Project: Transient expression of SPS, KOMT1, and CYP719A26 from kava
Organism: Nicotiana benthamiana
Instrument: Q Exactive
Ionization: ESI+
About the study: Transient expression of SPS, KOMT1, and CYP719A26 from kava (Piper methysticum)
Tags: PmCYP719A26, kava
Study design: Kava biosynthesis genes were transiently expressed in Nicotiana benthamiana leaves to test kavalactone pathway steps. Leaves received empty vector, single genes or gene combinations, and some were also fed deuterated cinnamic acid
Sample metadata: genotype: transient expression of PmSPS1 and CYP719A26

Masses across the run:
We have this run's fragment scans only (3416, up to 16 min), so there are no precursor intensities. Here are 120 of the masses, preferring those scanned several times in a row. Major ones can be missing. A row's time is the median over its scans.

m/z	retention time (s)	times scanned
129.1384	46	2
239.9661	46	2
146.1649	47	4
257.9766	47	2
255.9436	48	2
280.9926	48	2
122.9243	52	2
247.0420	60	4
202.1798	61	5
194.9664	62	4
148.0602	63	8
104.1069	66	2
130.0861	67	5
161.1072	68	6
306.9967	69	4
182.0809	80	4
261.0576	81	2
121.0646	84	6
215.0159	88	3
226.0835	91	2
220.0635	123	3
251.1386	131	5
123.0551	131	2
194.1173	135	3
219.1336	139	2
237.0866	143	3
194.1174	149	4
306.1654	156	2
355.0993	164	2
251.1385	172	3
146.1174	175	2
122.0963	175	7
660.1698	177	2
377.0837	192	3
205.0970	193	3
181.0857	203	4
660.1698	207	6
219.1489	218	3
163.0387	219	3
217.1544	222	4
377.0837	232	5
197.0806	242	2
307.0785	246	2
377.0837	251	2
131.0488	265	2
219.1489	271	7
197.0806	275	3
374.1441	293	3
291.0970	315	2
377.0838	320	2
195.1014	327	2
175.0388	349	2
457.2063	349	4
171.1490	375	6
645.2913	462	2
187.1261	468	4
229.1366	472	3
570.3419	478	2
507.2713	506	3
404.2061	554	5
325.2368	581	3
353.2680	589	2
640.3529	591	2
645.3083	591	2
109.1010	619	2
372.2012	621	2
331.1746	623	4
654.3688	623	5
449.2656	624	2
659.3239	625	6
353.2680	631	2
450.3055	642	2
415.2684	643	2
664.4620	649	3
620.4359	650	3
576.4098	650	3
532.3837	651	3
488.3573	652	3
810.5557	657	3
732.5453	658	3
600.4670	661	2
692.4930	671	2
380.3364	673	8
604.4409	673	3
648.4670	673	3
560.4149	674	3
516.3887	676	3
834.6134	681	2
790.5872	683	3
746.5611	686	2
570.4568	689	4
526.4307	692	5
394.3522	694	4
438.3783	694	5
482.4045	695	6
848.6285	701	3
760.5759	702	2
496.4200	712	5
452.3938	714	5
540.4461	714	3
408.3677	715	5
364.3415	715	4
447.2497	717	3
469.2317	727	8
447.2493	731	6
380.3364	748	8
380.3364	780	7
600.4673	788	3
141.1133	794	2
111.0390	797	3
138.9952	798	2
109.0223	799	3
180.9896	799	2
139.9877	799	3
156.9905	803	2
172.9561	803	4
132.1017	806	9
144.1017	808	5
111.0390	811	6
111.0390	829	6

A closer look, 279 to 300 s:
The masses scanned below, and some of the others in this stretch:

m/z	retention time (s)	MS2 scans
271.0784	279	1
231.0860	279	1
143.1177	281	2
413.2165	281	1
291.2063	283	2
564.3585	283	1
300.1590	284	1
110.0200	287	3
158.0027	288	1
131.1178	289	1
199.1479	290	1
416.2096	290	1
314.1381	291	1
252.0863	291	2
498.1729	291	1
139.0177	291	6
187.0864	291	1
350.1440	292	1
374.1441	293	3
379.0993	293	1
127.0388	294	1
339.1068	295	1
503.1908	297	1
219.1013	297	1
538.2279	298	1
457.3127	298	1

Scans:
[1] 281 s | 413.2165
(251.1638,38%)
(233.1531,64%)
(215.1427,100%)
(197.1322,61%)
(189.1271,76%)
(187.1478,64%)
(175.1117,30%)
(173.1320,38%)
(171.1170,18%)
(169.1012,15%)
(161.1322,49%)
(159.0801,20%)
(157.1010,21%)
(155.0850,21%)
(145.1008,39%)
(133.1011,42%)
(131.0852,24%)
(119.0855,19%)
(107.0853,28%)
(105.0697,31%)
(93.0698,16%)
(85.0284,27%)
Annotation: Ion C21H33O8+, likely [M+H]+ of C21H32O8; structure open. (p = 0.96). Likely class: Prenol lipids.
Peak assignments: 85.0284 C4H5O2+; 93.0698 C7H9+; 105.0697 C8H9+; 107.0853 C8H11+; 119.0855 C9H11+; 131.0852 C10H11+; 133.1011 C10H13+; 145.1008 C11H13+; 155.0850 C12H11+; 157.1010 C12H13+; 159.0801 C11H11O+; 161.1322 C12H17+; 169.1012 C13H13+; 171.1170 C13H15+; 173.1320 C13H17+; 175.1117 C12H15O+; 187.1478 C14H19+; 189.1271 C13H17O+; 197.1322 C15H17+; 215.1427 C15H19O+; 233.1531 C15H21O2+; 251.1638 C15H23O3+

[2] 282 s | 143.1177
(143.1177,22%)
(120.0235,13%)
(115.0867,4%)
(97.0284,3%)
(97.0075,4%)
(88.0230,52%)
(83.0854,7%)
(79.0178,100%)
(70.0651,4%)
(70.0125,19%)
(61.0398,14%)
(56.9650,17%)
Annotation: Composition C7H15N2O+; not identified further. This scan alone may not settle the call. Much of the strong signal is not assigned to this ion.

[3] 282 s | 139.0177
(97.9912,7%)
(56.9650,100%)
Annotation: Likely calcium adduct ion: CaC4H7N2O+. This scan alone may not settle the call. (p = 0.90)

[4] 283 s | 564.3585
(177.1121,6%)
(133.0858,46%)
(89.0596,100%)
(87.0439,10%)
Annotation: Level 3: C24H50O13 | [M+NH4]+ | dodecaethylene glycol or isomer | OCCOCCOCCOCCOCCOCCOCCOCCOCCOCCOCCOCCO. Belongs to Organic oxygen compounds > Organooxygen compounds.
Peak assignments: 87.0439 C4H7O2+; 89.0596 C4H9O2+; 133.0858 C6H13O3+; 177.1121 C8H17O4+

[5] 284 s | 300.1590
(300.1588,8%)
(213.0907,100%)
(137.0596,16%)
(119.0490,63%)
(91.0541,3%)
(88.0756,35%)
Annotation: Ion C18H22NO3+, likely [M+H]+ of C18H21NO3; structure open. (p = 0.99).
Peak assignments: 88.0756 C4H10NO+; 119.0490 C8H7O+; 137.0596 C8H9O2+; 213.0907 C14H13O2+; 300.1588 C18H22NO3+ precursor

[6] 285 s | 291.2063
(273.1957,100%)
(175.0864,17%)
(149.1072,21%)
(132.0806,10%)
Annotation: Ion C17H27N2O2+, likely [M+H]+ of C17H26N2O2; structure open. (p = 1.00). Likely class: Pyridines and derivatives.
Peak assignments: 132.0806 C9H10N+; 149.1072 C9H13N2+; 175.0864 C10H11N2O+; 273.1957 C17H25N2O+

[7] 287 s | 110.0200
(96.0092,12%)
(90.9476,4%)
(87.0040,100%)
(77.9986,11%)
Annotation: Likely inorganic or metal-containing ion. (p = 0.92)

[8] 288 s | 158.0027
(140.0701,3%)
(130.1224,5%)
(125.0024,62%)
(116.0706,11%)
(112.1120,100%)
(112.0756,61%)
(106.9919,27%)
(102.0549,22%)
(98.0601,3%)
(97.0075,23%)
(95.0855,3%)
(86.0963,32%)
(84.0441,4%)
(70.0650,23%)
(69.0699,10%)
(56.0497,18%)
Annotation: Unassigned.

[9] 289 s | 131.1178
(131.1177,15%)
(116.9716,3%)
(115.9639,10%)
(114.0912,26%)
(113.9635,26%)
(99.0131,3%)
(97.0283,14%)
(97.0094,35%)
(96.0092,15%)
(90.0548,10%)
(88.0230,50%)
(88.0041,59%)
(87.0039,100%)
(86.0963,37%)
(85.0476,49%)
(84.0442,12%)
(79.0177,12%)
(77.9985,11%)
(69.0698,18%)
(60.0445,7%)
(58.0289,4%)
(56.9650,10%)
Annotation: Ion C6H15N2O+, likely [M+H]+ of C6H14N2O; structure open. Much of the strong signal is not assigned to this ion.

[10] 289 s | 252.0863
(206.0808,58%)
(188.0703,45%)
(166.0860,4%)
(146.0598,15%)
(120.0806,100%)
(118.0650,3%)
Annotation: [M+H]+ of C12H13NO5, probably n-carboxyacetyl-d-phenylalanine, O=C(O)CC(=O)NC(Cc1ccccc1)C(=O)O. (p = 0.75). Likely class: Carboxylic acids and derivatives.
Possible structures for C12H13NO5 [M+H]+ (probability): 0.75 n-carboxyacetyl-d-phenylalanine, O=C(O)CC(=O)NC(Cc1ccccc1)C(=O)O; 0.25 something else
Peak assignments: 120.0806 C8H10N+ phenylalanine immonium; 146.0598 C9H8NO+; 188.0703 C11H10NO2+; 206.0808 C11H12NO3+

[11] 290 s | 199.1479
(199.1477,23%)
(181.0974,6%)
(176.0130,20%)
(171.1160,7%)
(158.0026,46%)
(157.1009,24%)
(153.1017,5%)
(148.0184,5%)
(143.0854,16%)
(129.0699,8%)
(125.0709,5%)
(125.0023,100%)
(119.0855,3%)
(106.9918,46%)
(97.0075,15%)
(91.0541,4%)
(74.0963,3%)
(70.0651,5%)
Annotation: Composition C15H19+; not identified further. This scan alone may not settle the call. Much of the strong signal is not assigned to this ion.

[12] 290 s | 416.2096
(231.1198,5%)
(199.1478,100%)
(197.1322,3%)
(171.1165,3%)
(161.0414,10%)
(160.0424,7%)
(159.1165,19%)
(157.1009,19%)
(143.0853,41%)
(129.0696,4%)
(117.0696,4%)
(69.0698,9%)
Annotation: Formula candidates: C20H34NO6S+, score 0.86. If C20H34NO6S+: fragment formulas: 199.1478 C15H19+, 161.0414 C10H9S+, 160.0424 C6H10NO2S+, 159.1165 C12H15+, 157.1009 C12H13+, 143.0853 C11H11+, 129.0696 C10H9+, 117.0696 C9H9+, 69.0698 C5H9+.

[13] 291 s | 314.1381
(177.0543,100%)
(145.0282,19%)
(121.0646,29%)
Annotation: [M+H]+, C18H19NO4, COc1cc(C=CC(=O)NCCc2ccc(O)cc2)ccc1O, feruloyltyramine [level 2] A positional isomer or stereoisomer could give the same spectrum. Compound class: Benzenoids > Phenols.
Peak assignments: 121.0646 C8H9O+; 145.0282 C9H5O2+; 177.0543 C10H9O3+ feruloyl acylium

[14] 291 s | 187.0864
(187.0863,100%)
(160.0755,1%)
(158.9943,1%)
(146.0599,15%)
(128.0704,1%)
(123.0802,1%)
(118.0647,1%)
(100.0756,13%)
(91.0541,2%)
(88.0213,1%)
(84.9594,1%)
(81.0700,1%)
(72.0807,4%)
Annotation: Composition C11H11N2O+; not identified further.

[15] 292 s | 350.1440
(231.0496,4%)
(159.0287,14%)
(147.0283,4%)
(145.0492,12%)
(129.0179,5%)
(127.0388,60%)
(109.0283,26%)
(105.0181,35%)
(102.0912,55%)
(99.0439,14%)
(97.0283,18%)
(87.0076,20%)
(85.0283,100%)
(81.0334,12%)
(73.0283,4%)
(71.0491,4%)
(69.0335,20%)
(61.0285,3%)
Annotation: Composition C14H24NO9+; not identified further. (p = 0.97).
Peak assignments: 69.0335 C4H5O+; 71.0491 C4H7O+; 73.0283 C3H5O2+; 81.0334 C5H5O+; 85.0283 C4H5O2+; 87.0076 C3H3O3+; 97.0283 C5H5O2+; 99.0439 C5H7O2+; 105.0181 C3H5O4+; 109.0283 C6H5O2+; 127.0388 C6H7O3+; 129.0179 C5H5O4+; 145.0492 C6H9O4+; 159.0287 C6H7O5+; 231.0496 C9H11O7+

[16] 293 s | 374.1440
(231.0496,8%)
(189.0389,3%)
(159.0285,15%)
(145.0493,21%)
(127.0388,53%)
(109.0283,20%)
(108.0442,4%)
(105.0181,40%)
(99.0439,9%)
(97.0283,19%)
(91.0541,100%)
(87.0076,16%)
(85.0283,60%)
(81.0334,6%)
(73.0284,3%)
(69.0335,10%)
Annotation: Tentatively O=C(O)CC(=O)OCC1OC(OCc2ccccc2)C(O)C(O)C1O or a related isomer (C16H20O9, [M+NH4]+). (p = 0.56). Likely class: Organooxygen compounds.
Peak assignments: 69.0335 C4H5O+; 81.0334 C5H5O+; 85.0283 C4H5O2+; 87.0076 C3H3O3+; 91.0541 C7H7+; 97.0283 C5H5O2+; 99.0439 C5H7O2+; 105.0181 C3H5O4+; 109.0283 C6H5O2+; 127.0388 C6H7O3+; 145.0493 C6H9O4+; 159.0285 C6H7O5+; 231.0496 C9H11O7+

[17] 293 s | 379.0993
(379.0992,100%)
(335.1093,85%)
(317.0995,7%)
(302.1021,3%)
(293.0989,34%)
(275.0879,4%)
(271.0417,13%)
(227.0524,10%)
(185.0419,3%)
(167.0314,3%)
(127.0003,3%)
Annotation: Appears at about the same time as scan 16, and the two masses fit one molecule, C16H20O9, as [M+NH4]+ there and [M+Na]+ here. Tentatively O=C(O)CC(=O)OCC1OC(OCc2ccccc2)C(O)C(O)C1O or a related isomer (C16H20O9, [M+Na]+). (p = 0.54). Likely class: Organooxygen compounds.
Peak assignments: 185.0419 C6H10NaO5+; 227.0524 C8H12NaO6+; 271.0417 C9H12NaO8+; 275.0879 C13H16NaO5+; 293.0989 C13H18NaO6+; 317.0995 C15H18NaO6+; 335.1093 C15H20NaO7+; 379.0992 C16H20NaO9+ precursor

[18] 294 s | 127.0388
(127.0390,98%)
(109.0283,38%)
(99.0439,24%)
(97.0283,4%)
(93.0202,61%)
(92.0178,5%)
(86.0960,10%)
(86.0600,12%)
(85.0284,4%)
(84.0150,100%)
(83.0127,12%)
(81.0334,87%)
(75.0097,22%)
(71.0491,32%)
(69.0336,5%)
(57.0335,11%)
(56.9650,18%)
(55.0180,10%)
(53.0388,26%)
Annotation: Composition C6H7O3+; not identified further. (p = 1.00).
Peak assignments: 53.0388 C4H5+; 55.0180 C3H3O+; 57.0335 C3H5O+; 69.0336 C4H5O+; 71.0491 C4H7O+; 81.0334 C5H5O+; 83.0127 C4H3O2+; 97.0283 C5H5O2+; 99.0439 C5H7O2+; 109.0283 C6H5O2+; 127.0390 C6H7O3+ precursor

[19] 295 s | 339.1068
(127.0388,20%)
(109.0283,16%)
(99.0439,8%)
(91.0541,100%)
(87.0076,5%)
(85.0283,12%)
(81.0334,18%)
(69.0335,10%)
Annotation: Elutes with scan 16, and the two masses fit one molecule, C16H20O9, as [M+NH4]+ there and [M+H-H2O]+ here. That would make the ion C16H19O8+.
Peak assignments: 69.0335 C4H5O+; 81.0334 C5H5O+; 85.0283 C4H5O2+; 87.0076 C3H3O3+; 91.0541 C7H7+; 99.0439 C5H7O2+; 109.0283 C6H5O2+; 127.0388 C6H7O3+

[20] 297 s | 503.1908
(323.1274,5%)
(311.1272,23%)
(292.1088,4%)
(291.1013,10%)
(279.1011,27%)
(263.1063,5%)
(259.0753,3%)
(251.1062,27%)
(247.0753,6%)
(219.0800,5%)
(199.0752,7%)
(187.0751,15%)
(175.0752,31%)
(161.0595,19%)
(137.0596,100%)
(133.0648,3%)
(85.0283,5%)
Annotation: Composition C26H31O10+; not identified further. (p = 1.00).
Peak assignments: 85.0283 C4H5O2+; 137.0596 C8H9O2+; 161.0595 C10H9O2+; 175.0752 C11H11O2+; 187.0751 C12H11O2+; 199.0752 C13H11O2+; 219.0800 C16H11O+; 247.0753 C17H11O2+; 251.1062 C17H15O2+; 263.1063 C18H15O2+; 279.1011 C18H15O3+; 291.1013 C19H15O3+; 311.1272 C19H19O4+; 323.1274 C20H19O4+

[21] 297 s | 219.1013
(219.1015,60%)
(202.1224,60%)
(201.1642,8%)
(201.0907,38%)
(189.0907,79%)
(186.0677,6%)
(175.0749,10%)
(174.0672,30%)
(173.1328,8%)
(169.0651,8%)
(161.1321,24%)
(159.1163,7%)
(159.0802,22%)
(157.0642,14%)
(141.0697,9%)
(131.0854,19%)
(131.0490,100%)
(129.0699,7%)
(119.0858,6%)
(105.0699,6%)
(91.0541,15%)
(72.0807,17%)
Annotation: Composition C13H15O3+; not identified further. (p = 1.00).
Peak assignments: 91.0541 C7H7+; 105.0699 C8H9+; 119.0858 C9H11+; 129.0699 C10H9+; 131.0490 C9H7O+; 131.0854 C10H11+; 141.0697 C11H9+; 157.0642 C11H9O+; 159.0802 C11H11O+; 169.0651 C12H9O+; 174.0672 C11H10O2+•; 175.0749 C11H11O2+; 189.0907 C12H13O2+; 201.0907 C13H13O2+; 219.1015 C13H15O3+ precursor

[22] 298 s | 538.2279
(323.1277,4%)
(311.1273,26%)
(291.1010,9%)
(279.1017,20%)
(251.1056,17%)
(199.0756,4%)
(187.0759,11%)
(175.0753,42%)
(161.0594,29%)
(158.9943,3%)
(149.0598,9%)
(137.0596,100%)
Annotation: [M+NH4]+ of C26H32O11. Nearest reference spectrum Dehydrodiconiferyl alcohol 4-O-beta-D-glucopyranoside, COc1cc(C2Oc3c(OC)cc(C=CCO)cc3C2CO)ccc1OC1OC(CO)C(O)C(O)C1O; the fit is partial, so an isomer is as likely. Compound class: 2-arylbenzofuran flavonoids.
Peak assignments: 137.0596 C8H9O2+; 149.0598 C9H9O2+; 161.0594 C10H9O2+; 175.0753 C11H11O2+; 187.0759 C12H11O2+; 199.0756 C13H11O2+; 251.1056 C17H15O2+; 279.1017 C18H15O3+; 291.1010 C19H15O3+; 311.1273 C19H19O4+

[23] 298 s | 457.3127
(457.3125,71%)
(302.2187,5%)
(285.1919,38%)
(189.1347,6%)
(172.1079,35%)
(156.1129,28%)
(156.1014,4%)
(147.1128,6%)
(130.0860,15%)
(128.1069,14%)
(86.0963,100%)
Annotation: Ion C21H41N6O5+, likely [M+H]+ of C21H40N6O5; structure open. (p = 0.98).
Peak assignments: 86.0963 C5H12N+; 128.1069 C7H14NO+; 130.0860 C6H12NO2+; 147.1128 C6H15N2O2+; 156.1014 C8H14NO2+; 156.1129 C7H14N3O+; 172.1079 C7H14N3O2+; 189.1347 C7H17N4O2+; 285.1919 C13H25N4O3+; 302.2187 C13H28N5O3+; 457.3125 C21H41N6O5+ precursor

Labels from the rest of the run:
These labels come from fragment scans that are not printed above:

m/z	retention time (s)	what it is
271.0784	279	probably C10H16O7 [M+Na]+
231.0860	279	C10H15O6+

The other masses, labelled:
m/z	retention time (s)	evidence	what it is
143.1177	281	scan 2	probably C7H15N2O+ (the spectrum may be mixed)
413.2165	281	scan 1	probably C21H32O8 [M+H]+
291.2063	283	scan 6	probably C17H26N2O2 [M+H]+
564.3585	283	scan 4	tentatively dodecaethylene glycol or an isomer, C24H50O13 [M+NH4]+, usually a lab contaminant
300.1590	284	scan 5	probably C18H21NO3 [M+H]+
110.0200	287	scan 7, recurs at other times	probably an inorganic or metal-containing ion (perhaps background, or a peak's tail)
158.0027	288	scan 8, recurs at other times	unknown (perhaps background, or a peak's tail)
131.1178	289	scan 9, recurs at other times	probably C6H14N2O [M+H]+ (the spectrum may be mixed) (perhaps background, or a peak's tail)
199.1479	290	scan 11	probably C15H19+ (the spectrum may be mixed)
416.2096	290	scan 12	unknown
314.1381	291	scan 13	putatively feruloyltyramine, C18H19NO4 [M+H]+
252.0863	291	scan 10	likely n-carboxyacetyl-d-phenylalanine, C12H13NO5 [M+H]+
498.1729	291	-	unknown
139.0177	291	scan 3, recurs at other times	probably a calcium adduct ion (perhaps background, or a peak's tail)
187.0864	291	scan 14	probably C11H11N2O+
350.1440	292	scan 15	C14H24NO9+
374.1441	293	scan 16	tentatively O=C(O)CC(=O)OCC1OC(OCc2ccccc2)C(O)C(O)C1O or an isomer, C16H20O9 [M+NH4]+
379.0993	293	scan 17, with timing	probably [M+Na]+ of the molecule that gives 374.1441 (tentatively O=C(O)CC(=O)OCC1OC(OCc2ccccc2)C(O)C(O)C1O or an isomer)
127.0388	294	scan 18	C6H7O3+
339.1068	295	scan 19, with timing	probably [M+H-H2O]+ of the molecule that gives 374.1441 (tentatively O=C(O)CC(=O)OCC1OC(OCc2ccccc2)C(O)C(O)C1O or an isomer)
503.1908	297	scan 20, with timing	probably [M+H-H2O]+ of the molecule that gives 538.2279 (C26H32O11)
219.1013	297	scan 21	C13H15O3+
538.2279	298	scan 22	tentatively Dehydrodiconiferyl alcohol 4-O-beta-D-glucopyranoside or an isomer, C26H32O11 [M+NH4]+
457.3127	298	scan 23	probably C21H40N6O5 [M+H]+

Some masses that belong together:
- At 293 s, 3 masses probably come from one molecule, tentatively O=C(O)CC(=O)OCC1OC(OCc2ccccc2)C(O)C(O)C1O or an isomer (C16H20O9): 374.1441 [M+NH4]+, 379.0993 [M+Na]+ and 339.1068 [M+H-H2O]+.
- At 298 s, 2 masses probably come from one molecule, tentatively Dehydrodiconiferyl alcohol 4-O-beta-D-glucopyranoside or an isomer (C26H32O11): 538.2279 [M+NH4]+ and 503.1908 [M+H-H2O]+.